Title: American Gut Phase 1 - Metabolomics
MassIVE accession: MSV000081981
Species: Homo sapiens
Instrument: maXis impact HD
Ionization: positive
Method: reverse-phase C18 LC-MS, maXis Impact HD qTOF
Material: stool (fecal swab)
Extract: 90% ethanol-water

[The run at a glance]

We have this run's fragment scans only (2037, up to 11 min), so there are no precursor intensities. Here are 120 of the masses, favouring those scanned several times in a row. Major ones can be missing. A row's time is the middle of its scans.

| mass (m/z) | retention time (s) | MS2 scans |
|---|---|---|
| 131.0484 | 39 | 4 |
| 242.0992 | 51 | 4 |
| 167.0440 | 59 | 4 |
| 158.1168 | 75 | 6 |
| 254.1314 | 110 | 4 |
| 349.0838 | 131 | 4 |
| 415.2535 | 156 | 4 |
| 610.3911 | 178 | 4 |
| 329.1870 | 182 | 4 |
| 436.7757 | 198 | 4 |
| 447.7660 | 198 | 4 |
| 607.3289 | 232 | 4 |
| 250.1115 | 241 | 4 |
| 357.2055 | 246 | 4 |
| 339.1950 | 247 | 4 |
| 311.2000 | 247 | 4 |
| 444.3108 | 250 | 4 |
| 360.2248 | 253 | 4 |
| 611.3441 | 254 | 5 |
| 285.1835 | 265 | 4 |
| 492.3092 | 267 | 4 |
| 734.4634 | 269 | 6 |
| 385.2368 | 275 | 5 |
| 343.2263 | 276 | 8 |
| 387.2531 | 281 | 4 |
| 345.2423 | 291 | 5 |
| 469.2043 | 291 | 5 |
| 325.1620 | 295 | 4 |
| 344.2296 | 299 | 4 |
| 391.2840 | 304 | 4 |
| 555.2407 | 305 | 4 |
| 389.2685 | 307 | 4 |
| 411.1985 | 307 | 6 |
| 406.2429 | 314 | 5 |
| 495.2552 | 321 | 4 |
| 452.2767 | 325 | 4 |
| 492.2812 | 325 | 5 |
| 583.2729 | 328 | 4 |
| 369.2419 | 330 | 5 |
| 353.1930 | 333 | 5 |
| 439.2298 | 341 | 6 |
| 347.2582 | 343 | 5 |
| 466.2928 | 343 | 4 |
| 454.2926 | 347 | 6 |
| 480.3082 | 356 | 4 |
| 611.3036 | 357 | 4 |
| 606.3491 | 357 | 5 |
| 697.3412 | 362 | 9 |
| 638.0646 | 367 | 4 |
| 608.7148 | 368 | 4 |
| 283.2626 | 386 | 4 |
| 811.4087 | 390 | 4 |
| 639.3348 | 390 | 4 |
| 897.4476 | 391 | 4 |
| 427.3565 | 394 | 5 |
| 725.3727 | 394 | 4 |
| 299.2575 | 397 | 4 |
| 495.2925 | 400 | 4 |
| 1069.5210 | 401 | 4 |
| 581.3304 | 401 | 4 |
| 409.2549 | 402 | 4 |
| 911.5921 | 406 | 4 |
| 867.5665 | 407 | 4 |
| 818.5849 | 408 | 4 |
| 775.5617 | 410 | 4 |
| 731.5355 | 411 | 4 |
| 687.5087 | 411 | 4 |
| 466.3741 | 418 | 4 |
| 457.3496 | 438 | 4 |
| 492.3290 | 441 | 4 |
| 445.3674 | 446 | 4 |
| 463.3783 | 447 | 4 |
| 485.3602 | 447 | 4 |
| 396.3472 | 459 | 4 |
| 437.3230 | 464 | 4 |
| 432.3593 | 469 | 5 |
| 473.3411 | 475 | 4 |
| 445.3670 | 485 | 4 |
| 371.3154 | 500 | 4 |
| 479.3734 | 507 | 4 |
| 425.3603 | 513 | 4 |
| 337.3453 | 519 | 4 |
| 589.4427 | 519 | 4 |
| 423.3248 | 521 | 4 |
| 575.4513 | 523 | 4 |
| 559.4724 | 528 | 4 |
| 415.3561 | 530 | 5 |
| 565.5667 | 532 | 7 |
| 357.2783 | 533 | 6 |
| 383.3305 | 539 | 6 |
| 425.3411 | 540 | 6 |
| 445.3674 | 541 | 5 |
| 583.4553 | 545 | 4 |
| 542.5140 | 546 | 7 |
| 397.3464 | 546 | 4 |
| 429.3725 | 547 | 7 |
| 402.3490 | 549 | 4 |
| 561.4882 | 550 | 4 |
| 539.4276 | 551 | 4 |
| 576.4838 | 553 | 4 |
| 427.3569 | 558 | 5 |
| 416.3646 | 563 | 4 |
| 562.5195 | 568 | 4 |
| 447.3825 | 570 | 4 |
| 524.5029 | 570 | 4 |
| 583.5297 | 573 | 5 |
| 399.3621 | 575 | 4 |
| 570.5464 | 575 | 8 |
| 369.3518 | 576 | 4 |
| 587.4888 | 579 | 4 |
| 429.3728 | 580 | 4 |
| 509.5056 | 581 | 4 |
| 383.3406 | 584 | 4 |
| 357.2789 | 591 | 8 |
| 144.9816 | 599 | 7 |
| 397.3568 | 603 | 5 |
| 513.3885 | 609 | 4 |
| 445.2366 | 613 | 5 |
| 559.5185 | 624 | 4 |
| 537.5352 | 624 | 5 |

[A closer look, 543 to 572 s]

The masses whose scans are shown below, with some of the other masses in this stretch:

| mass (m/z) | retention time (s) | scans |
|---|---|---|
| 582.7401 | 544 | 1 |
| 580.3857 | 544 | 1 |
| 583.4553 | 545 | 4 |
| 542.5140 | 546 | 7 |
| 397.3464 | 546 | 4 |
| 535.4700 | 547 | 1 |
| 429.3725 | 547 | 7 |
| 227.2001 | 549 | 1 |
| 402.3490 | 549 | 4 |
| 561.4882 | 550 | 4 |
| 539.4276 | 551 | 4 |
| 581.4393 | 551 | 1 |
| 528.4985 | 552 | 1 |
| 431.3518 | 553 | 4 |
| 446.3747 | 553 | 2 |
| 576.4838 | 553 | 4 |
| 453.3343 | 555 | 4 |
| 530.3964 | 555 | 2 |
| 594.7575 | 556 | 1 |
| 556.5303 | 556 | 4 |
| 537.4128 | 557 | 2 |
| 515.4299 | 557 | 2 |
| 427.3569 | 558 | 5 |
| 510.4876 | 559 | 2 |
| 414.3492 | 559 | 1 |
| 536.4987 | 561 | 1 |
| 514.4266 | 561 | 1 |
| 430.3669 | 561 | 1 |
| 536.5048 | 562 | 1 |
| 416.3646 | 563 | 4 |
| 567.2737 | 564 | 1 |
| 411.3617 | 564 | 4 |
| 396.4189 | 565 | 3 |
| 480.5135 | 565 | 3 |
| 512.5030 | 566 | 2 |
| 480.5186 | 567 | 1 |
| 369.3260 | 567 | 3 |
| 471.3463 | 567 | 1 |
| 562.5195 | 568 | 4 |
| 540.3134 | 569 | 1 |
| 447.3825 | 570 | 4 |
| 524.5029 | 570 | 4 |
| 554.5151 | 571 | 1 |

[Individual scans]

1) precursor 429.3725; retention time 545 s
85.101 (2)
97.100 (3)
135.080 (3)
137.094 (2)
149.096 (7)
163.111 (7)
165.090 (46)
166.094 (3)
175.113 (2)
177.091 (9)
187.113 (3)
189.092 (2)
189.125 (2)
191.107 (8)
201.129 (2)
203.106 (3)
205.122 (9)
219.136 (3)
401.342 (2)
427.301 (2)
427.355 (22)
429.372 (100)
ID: Ion formula C29H49O2+; adduct and structure open. Class: Prenol lipids.
Fragment ions: 85.101 C6H13+; 97.100 C7H13+; 135.080 C9H11O+; 149.096 C10H13O+; 163.111 C11H15O+; 165.090 C10H13O2+; 177.091 C11H13O2+; 203.106 C13H15O2+; 205.122 C13H17O2+; 219.136 C14H19O2+; 429.372 precursor

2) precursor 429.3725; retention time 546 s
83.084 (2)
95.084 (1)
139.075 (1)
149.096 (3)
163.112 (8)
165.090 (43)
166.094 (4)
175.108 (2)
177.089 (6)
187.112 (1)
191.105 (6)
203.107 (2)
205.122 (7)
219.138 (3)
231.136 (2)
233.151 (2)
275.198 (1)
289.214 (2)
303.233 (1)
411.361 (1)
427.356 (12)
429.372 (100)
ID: Ion formula C29H49O2+; adduct and structure open. Class: Prenol lipids.
Fragment ions: 83.084 C6H11+; 149.096 C10H13O+; 163.112 C11H15O+; 165.090 C10H13O2+; 177.089 C11H13O2+; 191.105 C12H15O2+; 205.122 C13H17O2+; 231.136 C15H19O2+; 289.214 C19H29O2+; 429.372 precursor

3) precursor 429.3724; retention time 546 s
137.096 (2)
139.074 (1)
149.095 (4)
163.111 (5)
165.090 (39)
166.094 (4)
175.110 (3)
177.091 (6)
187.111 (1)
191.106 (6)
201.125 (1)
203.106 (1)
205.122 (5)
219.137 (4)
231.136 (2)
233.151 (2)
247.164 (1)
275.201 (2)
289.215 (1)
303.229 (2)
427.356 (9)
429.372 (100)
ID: Best ion formula, uncertain: C29H49O2+.
Fragment ions: 137.096 C9H13O+; 149.095 C10H13O+; 163.111 C11H15O+; 165.090 C10H13O2+; 175.110 C12H15O+; 177.091 C11H13O2+; 191.106 C12H15O2+; 205.122 C13H17O2+; 219.137 C14H19O2+; 231.136 C15H19O2+; 303.229 C20H31O2+; 429.372 precursor

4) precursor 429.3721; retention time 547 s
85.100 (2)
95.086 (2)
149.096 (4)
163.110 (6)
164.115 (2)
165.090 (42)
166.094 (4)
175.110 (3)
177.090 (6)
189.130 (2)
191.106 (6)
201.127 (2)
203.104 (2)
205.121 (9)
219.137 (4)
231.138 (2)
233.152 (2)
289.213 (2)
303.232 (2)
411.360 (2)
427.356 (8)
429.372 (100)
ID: Ion formula C29H49O2+; adduct and structure open.
Fragment ions: 85.100 C6H13+; 149.096 C10H13O+; 165.090 C10H13O2+; 175.110 C12H15O+; 177.090 C11H13O2+; 191.106 C12H15O2+; 201.127 C14H17O+; 205.121 C13H17O2+; 219.137 C14H19O2+; 233.152 C15H21O2+; 303.232 C20H31O2+; 429.372 precursor

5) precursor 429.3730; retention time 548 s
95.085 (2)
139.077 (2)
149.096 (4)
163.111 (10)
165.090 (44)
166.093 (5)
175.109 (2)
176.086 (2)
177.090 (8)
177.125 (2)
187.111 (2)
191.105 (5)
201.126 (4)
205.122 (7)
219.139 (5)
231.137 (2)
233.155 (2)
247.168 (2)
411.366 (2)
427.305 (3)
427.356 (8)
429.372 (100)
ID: Ion formula C29H49O2+; adduct and structure open.
Fragment ions: 149.096 C10H13O+; 163.111 C11H15O+; 165.090 C10H13O2+; 177.090 C11H13O2+; 187.111 C13H15O+; 191.105 C12H15O2+; 201.126 C14H17O+; 205.122 C13H17O2+; 429.372 precursor

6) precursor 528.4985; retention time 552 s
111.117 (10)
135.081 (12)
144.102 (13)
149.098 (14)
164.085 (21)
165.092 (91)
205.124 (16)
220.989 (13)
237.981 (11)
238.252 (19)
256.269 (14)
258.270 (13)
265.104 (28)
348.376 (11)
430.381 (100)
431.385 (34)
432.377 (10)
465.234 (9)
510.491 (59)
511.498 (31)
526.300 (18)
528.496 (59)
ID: Ion formula C32H66NO4+; adduct and structure open. A better scan would help confirm this.

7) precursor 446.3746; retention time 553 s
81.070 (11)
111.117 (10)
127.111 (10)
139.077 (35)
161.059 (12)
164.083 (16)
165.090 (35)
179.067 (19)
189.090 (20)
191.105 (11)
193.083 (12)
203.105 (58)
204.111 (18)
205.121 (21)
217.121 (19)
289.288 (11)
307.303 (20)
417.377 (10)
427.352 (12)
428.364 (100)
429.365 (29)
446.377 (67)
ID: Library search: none. Ranked ion formulas (unconfirmed): C27H48N3O2+ 0.89. If right, neutral C27H47N3O2, [M+H]+. Under C27H48N3O2+: assigned ions: 428.364 C27H46N3O+, 289.288 C21H37+, 217.121 C14H17O2+, 205.121 C13H17O2+, 203.105 C13H15O2+, 191.105 C12H15O2+, 189.090 C12H13O2+, 165.090 C10H13O2+, 161.059 C10H9O2+, 127.111 C8H15O+, 81.070 C6H9+. Precursor loses H2O to 428.364.

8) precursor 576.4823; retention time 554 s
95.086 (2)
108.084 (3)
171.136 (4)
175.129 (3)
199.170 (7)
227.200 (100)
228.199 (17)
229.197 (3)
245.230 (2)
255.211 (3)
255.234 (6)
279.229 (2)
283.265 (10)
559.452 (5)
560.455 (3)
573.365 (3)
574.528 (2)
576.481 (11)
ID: Best ion formula, uncertain: C32H66NO7+. This ion alone may not settle the call.
Fragment ions: 227.200 C14H27O2+; 559.452 C32H63O7+ (loss of NH3); 576.481 precursor

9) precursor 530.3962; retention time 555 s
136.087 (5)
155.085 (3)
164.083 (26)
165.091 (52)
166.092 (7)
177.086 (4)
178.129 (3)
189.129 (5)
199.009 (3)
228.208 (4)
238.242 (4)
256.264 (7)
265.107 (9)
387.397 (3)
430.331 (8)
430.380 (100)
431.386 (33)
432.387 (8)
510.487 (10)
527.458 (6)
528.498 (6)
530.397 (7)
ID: Best ion formula, uncertain: C34H53NNaO2+. This ion alone may not settle the call.
Fragment ions: 164.083 C10H12O2+•; 165.091 C10H13O2+; 256.264 C16H34NO+; 430.380 C29H50O2+•; 530.397 precursor

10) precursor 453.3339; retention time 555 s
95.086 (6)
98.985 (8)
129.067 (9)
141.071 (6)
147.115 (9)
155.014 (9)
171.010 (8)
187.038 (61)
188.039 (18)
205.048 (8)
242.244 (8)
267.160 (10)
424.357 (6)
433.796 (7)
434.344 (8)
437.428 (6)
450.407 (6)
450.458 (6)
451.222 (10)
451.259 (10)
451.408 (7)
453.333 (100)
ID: Best ion formula, uncertain: C30H45O3+. A better scan would help confirm this.

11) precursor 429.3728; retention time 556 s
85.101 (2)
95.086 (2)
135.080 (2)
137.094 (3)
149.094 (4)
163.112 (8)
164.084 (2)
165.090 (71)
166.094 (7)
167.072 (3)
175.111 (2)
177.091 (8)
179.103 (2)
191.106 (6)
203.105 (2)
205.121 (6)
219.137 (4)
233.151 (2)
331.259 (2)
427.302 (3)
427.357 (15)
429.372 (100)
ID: Ion formula C29H49O2+; adduct and structure open.
Ranked candidates for C29H48O2 [M+H]+: Cc1c(C)c2c(c(C)c1O)CCC(C)(C=CCC(C)CCCC(C)CCCC(C)C)O2, p=0.26; none of these, p=0.74
Fragment ions: 163.112 C11H15O+; 165.090 C10H13O2+; 177.091 C11H13O2+; 191.106 C12H15O2+; 205.121 C13H17O2+; 219.137 C14H19O2+; 429.372 precursor

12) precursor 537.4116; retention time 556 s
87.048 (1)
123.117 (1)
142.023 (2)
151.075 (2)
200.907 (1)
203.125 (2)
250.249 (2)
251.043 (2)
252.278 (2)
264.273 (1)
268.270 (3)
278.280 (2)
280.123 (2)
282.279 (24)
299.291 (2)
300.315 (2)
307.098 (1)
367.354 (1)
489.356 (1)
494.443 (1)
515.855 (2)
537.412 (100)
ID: Best ion formula, uncertain: C30H58NaO6+. This ion alone may not settle the call.

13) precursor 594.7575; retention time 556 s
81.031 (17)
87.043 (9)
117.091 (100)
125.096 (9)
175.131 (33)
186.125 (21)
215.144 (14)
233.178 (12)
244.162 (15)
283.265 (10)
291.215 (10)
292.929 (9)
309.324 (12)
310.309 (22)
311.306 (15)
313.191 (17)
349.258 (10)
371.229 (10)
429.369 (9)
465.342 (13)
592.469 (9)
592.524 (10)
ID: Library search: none. No confident formula. Low-mass fragments fit 125.096 C8H13O+, 117.091 C6H13O2+, 87.043 C4H7O2+.

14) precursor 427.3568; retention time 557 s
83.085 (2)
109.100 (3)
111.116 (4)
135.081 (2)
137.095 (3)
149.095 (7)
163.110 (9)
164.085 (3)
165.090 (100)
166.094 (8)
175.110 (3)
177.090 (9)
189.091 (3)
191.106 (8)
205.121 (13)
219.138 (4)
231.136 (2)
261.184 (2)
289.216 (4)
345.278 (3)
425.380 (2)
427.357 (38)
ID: Ion formula C29H47O2+; adduct and structure open.
Ranked candidates for C29H46O2 [M+H]+: CC(C)=CCCC(C)=CCCC(C)CCCC1(C)CCc2c(C)c(O)c(C)c(C)c2O1, p=0.29; none of these, p=0.71
Fragment ions: 149.095 C10H13O+; 163.110 C11H15O+; 165.090 C10H13O2+; 177.090 C11H13O2+; 191.106 C12H15O2+; 205.121 C13H17O2+; 219.138 C14H19O2+; 427.357 precursor

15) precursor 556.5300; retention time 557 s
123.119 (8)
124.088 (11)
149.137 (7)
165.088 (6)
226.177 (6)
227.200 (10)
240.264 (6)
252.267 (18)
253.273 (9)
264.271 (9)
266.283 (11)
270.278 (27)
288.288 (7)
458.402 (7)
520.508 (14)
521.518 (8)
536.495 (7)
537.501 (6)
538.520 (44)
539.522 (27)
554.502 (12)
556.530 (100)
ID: Best ion formula, uncertain: C34H70NO4+.
Fragment ions: 227.200 C14H27O2+; 252.267 C17H34N+; 266.283 C18H36N+; 270.278 C17H36NO+; 288.288 C17H38NO2+; 520.508 C34H66NO2+ (loss of 2 H2O); 538.520 C34H68NO3+ (loss of H2O); 556.530 precursor

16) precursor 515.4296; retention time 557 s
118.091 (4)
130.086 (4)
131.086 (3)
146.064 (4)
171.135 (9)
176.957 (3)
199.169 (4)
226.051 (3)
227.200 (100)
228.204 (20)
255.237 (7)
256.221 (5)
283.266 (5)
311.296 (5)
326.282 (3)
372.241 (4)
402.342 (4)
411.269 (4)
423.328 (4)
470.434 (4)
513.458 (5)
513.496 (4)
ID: C30H59O6+; most likely C30H58O6 as [M+H]+. No structure assigned. A better scan would help confirm this.
Ranked candidates for C30H58O6 [M+H]+: 2-[2-(2-dodecanoyloxyethoxy)ethoxy]ethyl dodecanoate, CCCCCCCCCCCC(=O)OCCOCCOCCOC(=O)CCCCCCCCCCC, p=0.41; none of these, p=0.59
Fragment ions: 227.200 C14H27O2+

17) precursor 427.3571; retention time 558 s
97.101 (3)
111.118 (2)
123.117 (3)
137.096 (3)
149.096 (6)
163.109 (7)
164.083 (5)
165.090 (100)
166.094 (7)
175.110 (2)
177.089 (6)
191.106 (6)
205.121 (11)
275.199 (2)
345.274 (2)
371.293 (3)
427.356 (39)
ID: Ion formula C29H47O2+; adduct and structure open.
Ranked candidates for C29H46O2 [M+H]+: CC(C)=CCCC(C)=CCCC(C)CCCC1(C)CCc2c(C)c(O)c(C)c(C)c2O1, p=0.29; none of these, p=0.71
Fragment ions: 149.096 C10H13O+; 165.090 C10H13O2+; 177.089 C11H13O2+; 191.106 C12H15O2+; 205.121 C13H17O2+; 427.356 precursor

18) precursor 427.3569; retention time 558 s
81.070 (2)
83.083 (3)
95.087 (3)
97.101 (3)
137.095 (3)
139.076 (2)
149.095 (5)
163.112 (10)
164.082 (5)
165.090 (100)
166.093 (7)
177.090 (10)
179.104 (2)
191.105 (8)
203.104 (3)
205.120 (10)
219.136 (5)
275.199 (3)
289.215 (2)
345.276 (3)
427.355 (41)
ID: Ion formula C29H47O2+; adduct and structure open.
Ranked candidates for C29H46O2 [M+H]+: CC(C)=CCCC(C)=CCCC(C)CCCC1(C)CCc2c(C)c(O)c(C)c(C)c2O1, p=0.29; none of these, p=0.71
Fragment ions: 149.095 C10H13O+; 163.112 C11H15O+; 165.090 C10H13O2+; 177.090 C11H13O2+; 191.105 C12H15O2+; 205.120 C13H17O2+; 219.136 C14H19O2+; 427.355 precursor

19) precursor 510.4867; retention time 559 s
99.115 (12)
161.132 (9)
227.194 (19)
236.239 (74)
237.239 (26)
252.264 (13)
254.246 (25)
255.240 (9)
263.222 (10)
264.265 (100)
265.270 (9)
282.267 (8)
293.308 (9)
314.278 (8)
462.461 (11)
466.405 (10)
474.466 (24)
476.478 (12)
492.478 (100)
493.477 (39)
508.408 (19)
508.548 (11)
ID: Ion formula C32H64NO3+; adduct and structure open. A better scan would help confirm this.

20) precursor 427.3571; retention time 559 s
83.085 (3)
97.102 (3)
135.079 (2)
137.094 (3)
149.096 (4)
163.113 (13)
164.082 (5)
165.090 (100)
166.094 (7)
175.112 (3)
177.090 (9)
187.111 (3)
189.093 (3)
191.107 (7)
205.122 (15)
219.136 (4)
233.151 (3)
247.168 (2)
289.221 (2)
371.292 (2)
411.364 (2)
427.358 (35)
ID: Ion formula C29H47O2+; adduct and structure open. Class: Prenol lipids.
Ranked candidates for C29H46O2 [M+H]+: CC(C)=CCCC(C)=CCCC(C)CCCC1(C)CCc2c(C)c(O)c(C)c(C)c2O1, p=0.29; none of these, p=0.71
Fragment ions: 149.096 C10H13O+; 165.090 C10H13O2+; 177.090 C11H13O2+; 191.107 C12H15O2+; 205.122 C13H17O2+; 219.136 C14H19O2+; 427.358 precursor

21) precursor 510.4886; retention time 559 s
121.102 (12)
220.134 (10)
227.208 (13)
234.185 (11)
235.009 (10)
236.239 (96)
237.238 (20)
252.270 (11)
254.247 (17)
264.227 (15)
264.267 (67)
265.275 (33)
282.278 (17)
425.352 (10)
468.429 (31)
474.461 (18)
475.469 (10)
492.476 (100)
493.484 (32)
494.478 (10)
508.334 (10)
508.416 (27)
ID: The fragments point to ceramide: Cer 18:1;O2/14:0, C32H63NO3, [M+H]+.
Fragment ions: 234.185 C15H24NO+; 254.247 C16H32NO+; 264.267 C18H34N+; 282.278 C18H36NO+; 492.476 C32H62NO2+ (loss of H2O)

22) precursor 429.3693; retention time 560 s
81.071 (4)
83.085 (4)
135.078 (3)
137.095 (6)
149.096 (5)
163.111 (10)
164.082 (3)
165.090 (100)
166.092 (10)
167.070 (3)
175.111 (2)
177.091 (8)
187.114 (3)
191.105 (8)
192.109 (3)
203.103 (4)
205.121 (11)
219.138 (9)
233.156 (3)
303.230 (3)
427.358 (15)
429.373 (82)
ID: C29H49O2+; most likely C29H48O2 as [M+H]+. No structure assigned. Class: Prenol lipids.
Ranked candidates for C29H48O2 [M+H]+: Cc1c(C)c2c(c(C)c1O)C=CC(C)(CCCC(C)CCCC(C)CCCC(C)C)O2, p=0.13; C=C(C)C(CCC(C)CCCC(C)C)CCC1(C)CCc2c(C)c(O)c(C)c(C)c2O1, p=0.03; none of these, p=0.84
Fragment ions: 137.095 C9H13O+; 149.096 C10H13O+; 163.111 C11H15O+; 165.090 C10H13O2+; 177.091 C11H13O2+; 191.105 C12H15O2+; 205.121 C13H17O2+; 219.138 C14H19O2+; 429.373 precursor

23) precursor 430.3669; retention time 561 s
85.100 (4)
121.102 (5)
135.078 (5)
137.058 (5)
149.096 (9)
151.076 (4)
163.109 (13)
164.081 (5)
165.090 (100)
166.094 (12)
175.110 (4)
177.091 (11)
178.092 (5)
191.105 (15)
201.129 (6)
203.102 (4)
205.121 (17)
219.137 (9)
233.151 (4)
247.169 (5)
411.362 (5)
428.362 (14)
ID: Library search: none. Ranked ion formulas (unconfirmed): C28H48NO2+ 0.70. If right, neutral C28H47NO2, [M+H]+. Under C28H48NO2+: peaks explained: 247.169 C16H23O2+, 219.137 C14H19O2+, 205.121 C13H17O2+, 191.105 C12H15O2+, 177.091 C11H13O2+, 165.090 C10H13O2+, 149.096 C10H13O+, 137.058 C8H9O2+, 85.100 C6H13+.

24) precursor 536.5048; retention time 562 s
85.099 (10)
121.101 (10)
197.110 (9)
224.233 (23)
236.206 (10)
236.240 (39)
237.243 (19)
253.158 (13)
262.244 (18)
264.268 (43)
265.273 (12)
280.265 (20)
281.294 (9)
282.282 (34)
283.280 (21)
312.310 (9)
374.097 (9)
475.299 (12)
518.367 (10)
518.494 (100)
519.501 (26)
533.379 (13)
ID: Ion formula C34H66NO3+; adduct and structure open.

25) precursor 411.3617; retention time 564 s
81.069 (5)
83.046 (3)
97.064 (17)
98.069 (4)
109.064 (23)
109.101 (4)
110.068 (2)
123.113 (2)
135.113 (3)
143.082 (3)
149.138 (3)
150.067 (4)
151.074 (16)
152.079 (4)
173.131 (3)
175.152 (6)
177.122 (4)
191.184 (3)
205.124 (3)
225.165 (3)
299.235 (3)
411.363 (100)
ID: Best ion formula, uncertain: C29H47O+.

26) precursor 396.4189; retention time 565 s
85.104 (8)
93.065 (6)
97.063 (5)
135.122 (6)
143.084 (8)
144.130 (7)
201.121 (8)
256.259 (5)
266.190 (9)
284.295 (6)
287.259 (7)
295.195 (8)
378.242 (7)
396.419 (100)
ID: Best ion formula, uncertain: C26H54NO+. A better scan would help confirm this.

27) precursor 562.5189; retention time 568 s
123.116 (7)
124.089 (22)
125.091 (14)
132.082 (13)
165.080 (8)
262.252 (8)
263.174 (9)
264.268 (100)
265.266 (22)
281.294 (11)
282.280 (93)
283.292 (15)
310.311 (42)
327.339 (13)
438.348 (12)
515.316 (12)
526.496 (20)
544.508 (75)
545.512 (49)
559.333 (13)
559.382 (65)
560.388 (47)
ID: Fragments are those of a ceramide. Mass fits Cer 18:1;O2/18:2, C36H67NO3, as [M+H]+.
Fragment ions: 123.116 C9H15+; 262.252 C18H32N+; 264.268 C18H34N+; 282.280 C18H36NO+; 526.496 C36H64NO+ (loss of 2 H2O); 544.508 C36H66NO2+ (loss of H2O); 545.512 C36H67NO2+•

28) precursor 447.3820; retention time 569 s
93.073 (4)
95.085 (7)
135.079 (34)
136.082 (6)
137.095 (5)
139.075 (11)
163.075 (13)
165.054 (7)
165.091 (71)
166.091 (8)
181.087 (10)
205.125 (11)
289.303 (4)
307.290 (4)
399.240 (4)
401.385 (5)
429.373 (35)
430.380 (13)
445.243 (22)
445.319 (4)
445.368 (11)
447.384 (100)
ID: Ion formula C29H51O3+; adduct and structure open.
Fragment ions: 95.085 C7H11+; 135.079 C9H11O+; 137.095 C9H13O+; 139.075 C8H11O2+; 163.075 C10H11O2+; 165.054 C9H9O3+; 165.091 C10H13O2+; 429.373 C29H49O2+ (loss of H2O); 430.380 C29H50O2+•; 447.384 precursor

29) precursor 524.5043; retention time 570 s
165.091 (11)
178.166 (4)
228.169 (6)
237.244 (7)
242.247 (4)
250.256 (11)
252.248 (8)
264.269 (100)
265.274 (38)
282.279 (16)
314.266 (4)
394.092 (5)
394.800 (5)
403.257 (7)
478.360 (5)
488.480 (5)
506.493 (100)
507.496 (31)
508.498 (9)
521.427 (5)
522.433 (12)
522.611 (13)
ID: [M+H]+ of Cer 18:1;O2/15:0, C33H65NO3 (rule-based lipid annotation).
Fragment ions: 165.091 C10H13O2+; 242.247 C15H32NO+; 264.269 C18H34N+; 282.279 C18H36NO+; 314.266 C18H36NO3+; 488.480 C33H62NO+ (loss of 2 H2O); 506.493 C33H64NO2+ (loss of H2O)

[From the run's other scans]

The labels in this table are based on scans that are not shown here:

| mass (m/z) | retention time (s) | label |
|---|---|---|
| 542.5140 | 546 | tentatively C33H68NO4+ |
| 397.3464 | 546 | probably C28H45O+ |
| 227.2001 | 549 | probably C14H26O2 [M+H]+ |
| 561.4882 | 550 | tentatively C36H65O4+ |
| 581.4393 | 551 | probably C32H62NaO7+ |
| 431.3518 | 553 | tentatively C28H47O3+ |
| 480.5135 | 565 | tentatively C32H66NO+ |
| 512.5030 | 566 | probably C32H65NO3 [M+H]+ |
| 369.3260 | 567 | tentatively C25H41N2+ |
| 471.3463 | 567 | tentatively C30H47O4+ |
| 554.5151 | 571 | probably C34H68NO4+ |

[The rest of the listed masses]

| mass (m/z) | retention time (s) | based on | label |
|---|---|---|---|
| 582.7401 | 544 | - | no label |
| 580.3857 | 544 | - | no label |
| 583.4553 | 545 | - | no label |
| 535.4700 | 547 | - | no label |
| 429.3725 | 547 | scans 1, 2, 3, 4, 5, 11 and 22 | probably C29H48O2 [M+H]+ |
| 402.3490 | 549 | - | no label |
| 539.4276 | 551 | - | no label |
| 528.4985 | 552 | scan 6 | probably C32H66NO4+ |
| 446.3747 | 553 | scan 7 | no label |
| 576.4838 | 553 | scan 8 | tentatively C32H66NO7+ |
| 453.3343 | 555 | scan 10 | tentatively C30H45O3+ |
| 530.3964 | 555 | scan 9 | tentatively C34H53NNaO2+ |
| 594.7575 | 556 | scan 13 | no label |
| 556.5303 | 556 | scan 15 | tentatively C34H70NO4+ |
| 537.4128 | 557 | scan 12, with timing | probably [M+Na]+ of the molecule that gives 515.4299 (C30H58O6) |
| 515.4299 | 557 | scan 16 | probably C30H58O6 [M+H]+ |
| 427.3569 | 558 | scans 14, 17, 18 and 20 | C29H47O2+ |
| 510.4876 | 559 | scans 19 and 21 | Cer 18:1;O2/14:0, C32H63NO3 [M+H]+ |
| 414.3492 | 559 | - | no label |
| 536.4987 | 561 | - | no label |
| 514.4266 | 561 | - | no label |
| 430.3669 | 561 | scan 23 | no label |
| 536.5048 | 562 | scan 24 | probably C34H66NO3+ |
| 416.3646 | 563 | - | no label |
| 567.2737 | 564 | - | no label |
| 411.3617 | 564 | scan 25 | tentatively C29H47O+ |
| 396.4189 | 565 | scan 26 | tentatively C26H54NO+ |
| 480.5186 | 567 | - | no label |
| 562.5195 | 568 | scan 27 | Cer 18:1;O2/18:2, C36H67NO3 [M+H]+ |
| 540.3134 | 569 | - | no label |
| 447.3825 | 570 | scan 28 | C29H51O3+ |
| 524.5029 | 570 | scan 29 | Cer 18:1;O2/15:0, C33H65NO3 [M+H]+ |

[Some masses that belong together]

- At 557 s, 2 masses probably come from one molecule, C30H58O6: 515.4299 [M+H]+ and 537.4128 [M+Na]+.